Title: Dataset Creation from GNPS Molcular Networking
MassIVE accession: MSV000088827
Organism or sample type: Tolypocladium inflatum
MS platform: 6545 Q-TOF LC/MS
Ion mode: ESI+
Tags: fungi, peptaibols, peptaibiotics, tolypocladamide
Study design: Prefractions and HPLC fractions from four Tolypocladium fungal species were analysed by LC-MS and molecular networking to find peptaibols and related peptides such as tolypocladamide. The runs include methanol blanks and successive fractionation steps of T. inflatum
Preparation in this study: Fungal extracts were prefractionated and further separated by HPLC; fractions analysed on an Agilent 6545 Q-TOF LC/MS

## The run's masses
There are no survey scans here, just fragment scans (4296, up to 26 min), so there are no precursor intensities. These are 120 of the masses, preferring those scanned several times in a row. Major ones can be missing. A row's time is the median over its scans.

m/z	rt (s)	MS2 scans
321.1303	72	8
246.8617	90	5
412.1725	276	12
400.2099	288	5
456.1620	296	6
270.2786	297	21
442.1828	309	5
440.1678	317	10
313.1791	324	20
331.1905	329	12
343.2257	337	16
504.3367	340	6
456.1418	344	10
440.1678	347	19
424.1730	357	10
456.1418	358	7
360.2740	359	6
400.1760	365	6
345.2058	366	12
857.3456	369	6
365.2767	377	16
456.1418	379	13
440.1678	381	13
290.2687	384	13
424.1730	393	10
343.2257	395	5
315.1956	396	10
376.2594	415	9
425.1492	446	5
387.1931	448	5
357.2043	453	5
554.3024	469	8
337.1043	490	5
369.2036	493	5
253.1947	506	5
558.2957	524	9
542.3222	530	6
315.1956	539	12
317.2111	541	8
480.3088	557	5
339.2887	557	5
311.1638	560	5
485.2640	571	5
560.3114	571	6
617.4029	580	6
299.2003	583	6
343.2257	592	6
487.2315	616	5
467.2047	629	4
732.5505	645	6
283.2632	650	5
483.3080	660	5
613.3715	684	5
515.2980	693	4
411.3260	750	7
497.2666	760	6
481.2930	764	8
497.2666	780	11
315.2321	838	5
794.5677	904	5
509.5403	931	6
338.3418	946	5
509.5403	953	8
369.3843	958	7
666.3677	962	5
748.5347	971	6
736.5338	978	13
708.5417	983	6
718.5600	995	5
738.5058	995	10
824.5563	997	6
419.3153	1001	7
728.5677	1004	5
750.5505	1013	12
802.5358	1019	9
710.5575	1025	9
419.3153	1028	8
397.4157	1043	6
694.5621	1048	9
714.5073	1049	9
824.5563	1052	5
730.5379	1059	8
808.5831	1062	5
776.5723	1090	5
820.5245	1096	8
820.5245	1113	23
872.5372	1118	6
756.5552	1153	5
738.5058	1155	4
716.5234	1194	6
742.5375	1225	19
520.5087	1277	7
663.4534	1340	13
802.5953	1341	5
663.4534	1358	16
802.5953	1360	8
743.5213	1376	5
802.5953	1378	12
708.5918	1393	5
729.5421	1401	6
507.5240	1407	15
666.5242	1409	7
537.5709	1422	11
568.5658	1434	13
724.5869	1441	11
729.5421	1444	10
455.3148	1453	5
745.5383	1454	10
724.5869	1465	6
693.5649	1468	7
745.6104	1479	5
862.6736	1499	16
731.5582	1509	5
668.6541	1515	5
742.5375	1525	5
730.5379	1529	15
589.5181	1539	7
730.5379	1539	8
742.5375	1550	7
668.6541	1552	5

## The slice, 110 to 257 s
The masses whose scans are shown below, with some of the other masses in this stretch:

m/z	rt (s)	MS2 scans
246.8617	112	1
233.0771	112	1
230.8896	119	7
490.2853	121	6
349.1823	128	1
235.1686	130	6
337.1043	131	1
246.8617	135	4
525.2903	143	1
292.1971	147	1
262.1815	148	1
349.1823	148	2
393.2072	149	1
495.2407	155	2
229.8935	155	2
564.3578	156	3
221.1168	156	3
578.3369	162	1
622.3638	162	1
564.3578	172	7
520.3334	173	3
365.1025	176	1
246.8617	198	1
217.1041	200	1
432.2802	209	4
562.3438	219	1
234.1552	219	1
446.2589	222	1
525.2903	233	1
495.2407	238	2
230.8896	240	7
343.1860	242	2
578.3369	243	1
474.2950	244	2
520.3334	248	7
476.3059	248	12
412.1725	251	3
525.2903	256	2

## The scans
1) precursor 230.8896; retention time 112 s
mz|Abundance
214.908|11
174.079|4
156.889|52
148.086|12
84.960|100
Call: Likely inorganic or metal-containing ion.

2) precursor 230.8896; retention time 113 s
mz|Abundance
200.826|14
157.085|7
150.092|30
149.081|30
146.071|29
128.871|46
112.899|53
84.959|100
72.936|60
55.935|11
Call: Likely inorganic or metal-containing ion.

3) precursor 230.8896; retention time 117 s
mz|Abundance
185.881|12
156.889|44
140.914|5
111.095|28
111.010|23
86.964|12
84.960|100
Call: Likely inorganic or metal-containing ion.

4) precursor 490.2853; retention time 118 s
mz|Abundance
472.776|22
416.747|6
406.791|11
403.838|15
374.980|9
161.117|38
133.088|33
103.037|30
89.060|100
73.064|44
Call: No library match. No formula scored well. Small ions: 89.060 C4H9O2+, 73.064 C4H9O+.

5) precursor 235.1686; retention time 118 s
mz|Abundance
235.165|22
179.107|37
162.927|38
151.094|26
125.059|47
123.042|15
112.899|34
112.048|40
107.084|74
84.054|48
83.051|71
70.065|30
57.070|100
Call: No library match. No formula scored well. Small ions: 125.059 C7H9O2+, 70.065 C4H8N+, 57.070 C4H9+.

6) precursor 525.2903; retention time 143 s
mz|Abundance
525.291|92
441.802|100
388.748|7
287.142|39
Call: Best ion formula, uncertain: C22H46NaO12+. Another ion of the same compound would help confirm this.

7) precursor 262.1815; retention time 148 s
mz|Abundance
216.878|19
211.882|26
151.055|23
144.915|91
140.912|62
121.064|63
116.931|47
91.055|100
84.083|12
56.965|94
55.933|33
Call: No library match. No formula scored well. Small ions: 121.064 C8H9O+.

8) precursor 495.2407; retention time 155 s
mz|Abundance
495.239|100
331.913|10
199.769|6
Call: Best ion formula, uncertain: C20H40NaO12+. Another ion of the same compound would help confirm this.

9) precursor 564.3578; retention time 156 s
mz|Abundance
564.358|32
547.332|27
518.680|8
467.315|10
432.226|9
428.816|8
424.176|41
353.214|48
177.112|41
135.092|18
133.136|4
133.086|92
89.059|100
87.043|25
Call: [M+NH4]+ of C24H50O13: dodecaethylene glycol, OCCOCCOCCOCCOCCOCCOCCOCCOCCOCCOCCOCCO, or an isomer much like it. Likely class: Organooxygen compounds.
Structure candidates for C24H50O13 [M+NH4]+, most likely first:
0.46 dodecaethylene glycol, OCCOCCOCCOCCOCCOCCOCCOCCOCCOCCOCCOCCO
0.54 none of these
Peak assignments:
m/z 87.043 C4H7O2+
m/z 89.059 C4H9O2+
m/z 133.086 C6H13O3+
m/z 177.112 C8H17O4+
m/z 547.332 C24H51O13+ (loss of NH3)
m/z 564.358 precursor

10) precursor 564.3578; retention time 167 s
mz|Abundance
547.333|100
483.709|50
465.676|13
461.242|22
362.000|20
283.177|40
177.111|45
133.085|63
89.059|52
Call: Ion formula C24H54NO13+; adduct and structure open. Likely class: Organooxygen compounds.
Peak assignments:
m/z 89.059 C4H9O2+
m/z 133.085 C6H13O3+
m/z 283.177 C15H25NO4+•
m/z 547.333 C24H51O13+ (loss of NH3)

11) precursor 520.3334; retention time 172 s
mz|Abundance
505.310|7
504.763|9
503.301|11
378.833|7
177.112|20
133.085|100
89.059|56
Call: undecaethylene glycol, OCCOCCOCCOCCOCCOCCOCCOCCOCCOCCOCCO; C22H46O12, [M+NH4]+. No standard was run. Likely class: Organooxygen compounds.
Structure candidates for C22H46O12 [M+NH4]+, most likely first:
0.93 undecaethylene glycol, OCCOCCOCCOCCOCCOCCOCCOCCOCCOCCOCCO
0.07 none of these
Peak assignments:
m/z 89.059 C4H9O2+ from *CCOCCO
m/z 133.085 C6H13O3+ from *CCOCCOCCO
m/z 177.112 C8H17O4+ from *CCOCCOCCOCCO

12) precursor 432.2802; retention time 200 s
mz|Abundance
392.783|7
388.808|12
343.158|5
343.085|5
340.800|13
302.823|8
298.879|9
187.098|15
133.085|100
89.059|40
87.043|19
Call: Ion formula C18H42NO10+; adduct and structure open.
Peak assignments:
m/z 87.043 C4H7O2+
m/z 89.059 C4H9O2+
m/z 133.085 C6H13O3+

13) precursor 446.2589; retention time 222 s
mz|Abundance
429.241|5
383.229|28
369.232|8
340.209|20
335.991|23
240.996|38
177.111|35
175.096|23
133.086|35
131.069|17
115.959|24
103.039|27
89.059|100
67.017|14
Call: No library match. No formula scored well. Small ions: 103.039 C4H7O3+, 89.059 C4H9O2+.

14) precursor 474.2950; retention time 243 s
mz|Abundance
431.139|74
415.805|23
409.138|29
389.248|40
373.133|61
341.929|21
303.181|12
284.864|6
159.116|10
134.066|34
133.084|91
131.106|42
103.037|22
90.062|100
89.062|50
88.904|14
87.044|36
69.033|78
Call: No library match. No formula scored well. Small ions: 87.044 C4H7O2+, 69.033 C4H5O+.

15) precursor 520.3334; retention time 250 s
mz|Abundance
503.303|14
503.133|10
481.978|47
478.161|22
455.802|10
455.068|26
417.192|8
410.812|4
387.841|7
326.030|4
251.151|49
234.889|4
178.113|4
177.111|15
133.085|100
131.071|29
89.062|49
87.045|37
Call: Ion formula C22H50NO12+; adduct and structure open.
Peak assignments:
m/z 87.045 C4H7O2+
m/z 131.071 C6H11O3+
m/z 133.085 C6H13O3+
m/z 177.111 C8H17O4+
m/z 251.151 C14H21NO3+•

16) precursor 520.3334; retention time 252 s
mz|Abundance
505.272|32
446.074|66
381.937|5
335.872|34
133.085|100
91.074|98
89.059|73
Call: [M+NH4]+ of C22H46O12, probably undecaethylene glycol, OCCOCCOCCOCCOCCOCCOCCOCCOCCOCCOCCO. Likely class: Organooxygen compounds.
Structure candidates for C22H46O12 [M+NH4]+, most likely first:
0.85 undecaethylene glycol, OCCOCCOCCOCCOCCOCCOCCOCCOCCOCCOCCO
0.15 none of these
Peak assignments:
m/z 89.059 C4H9O2+ from *CCOCCO
m/z 91.074 C4H11O2+ from *CCOCCO
m/z 133.085 C6H13O3+ from *CCOCCOCCO

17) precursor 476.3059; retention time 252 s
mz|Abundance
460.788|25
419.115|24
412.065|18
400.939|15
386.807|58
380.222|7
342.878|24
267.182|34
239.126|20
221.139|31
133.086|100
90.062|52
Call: Best ion formula, uncertain: C20H46NO11+. A better scan would help confirm this. Some main peaks are unassigned, so the spectrum may be mixed.

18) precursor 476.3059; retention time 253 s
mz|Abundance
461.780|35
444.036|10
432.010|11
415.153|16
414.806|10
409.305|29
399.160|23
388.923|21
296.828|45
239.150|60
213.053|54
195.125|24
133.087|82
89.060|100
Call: Best ion formula, uncertain: C20H46NO11+. A better scan would help confirm this.
Peak assignments:
m/z 89.060 C4H9O2+
m/z 133.087 C6H13O3+
m/z 195.125 C11H17NO2+•
m/z 239.150 C10H23O6+

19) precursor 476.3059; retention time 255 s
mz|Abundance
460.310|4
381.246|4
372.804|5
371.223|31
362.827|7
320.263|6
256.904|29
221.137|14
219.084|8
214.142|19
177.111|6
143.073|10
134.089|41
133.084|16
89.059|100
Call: [M+NH4]+ of C20H42O11; best candidate, uncertain: decaethylene glycol, OCCOCCOCCOCCOCCOCCOCCOCCOCCOCCO.

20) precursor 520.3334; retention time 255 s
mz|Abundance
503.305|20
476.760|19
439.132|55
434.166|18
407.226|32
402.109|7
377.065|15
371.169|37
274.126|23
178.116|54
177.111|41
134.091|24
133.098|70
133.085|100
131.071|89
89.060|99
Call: [M+NH4]+ of C22H46O12, probably undecaethylene glycol, OCCOCCOCCOCCOCCOCCOCCOCCOCCOCCOCCO.

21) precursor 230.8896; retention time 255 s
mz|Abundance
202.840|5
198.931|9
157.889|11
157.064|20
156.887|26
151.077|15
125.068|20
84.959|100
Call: Likely inorganic or metal-containing ion.

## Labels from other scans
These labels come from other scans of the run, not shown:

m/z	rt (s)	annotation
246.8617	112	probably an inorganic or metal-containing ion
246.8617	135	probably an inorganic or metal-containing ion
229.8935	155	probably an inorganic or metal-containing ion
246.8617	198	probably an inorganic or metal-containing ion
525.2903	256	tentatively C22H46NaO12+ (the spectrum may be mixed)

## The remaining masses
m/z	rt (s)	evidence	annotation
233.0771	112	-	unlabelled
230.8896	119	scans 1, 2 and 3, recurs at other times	probably an inorganic or metal-containing ion (perhaps background, or a peak's tail)
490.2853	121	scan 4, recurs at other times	unlabelled (perhaps background, or a peak's tail)
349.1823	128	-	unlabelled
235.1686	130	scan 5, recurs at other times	unlabelled (perhaps background, or a peak's tail)
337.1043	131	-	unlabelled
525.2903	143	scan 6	tentatively C22H46NaO12+
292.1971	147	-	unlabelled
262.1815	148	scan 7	unlabelled
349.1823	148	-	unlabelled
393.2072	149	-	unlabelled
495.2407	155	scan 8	tentatively C20H40NaO12+
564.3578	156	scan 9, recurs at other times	dodecaethylene glycol or an isomer, C24H50O13 [M+NH4]+, usually a lab contaminant (perhaps background, or a peak's tail)
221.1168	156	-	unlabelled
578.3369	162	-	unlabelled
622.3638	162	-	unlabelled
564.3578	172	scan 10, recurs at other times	C24H54NO13+ (perhaps background, or a peak's tail)
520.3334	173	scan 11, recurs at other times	undecaethylene glycol, C22H46O12 [M+NH4]+, usually a lab contaminant (perhaps background, or a peak's tail)
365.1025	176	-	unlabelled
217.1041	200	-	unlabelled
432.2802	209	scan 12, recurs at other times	C18H42NO10+ (perhaps background, or a peak's tail)
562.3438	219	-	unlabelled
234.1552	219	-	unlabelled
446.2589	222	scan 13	unlabelled
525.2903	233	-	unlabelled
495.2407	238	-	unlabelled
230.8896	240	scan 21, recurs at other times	probably an inorganic or metal-containing ion (perhaps background, or a peak's tail)
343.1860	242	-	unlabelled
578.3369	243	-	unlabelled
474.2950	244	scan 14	unlabelled
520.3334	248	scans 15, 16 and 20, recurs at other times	likely undecaethylene glycol, C22H46O12 [M+NH4]+, usually a lab contaminant (perhaps background, or a peak's tail)
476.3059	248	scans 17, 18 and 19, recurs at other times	tentatively decaethylene glycol, C20H42O11 [M+NH4]+, usually a lab contaminant (perhaps background, or a peak's tail)
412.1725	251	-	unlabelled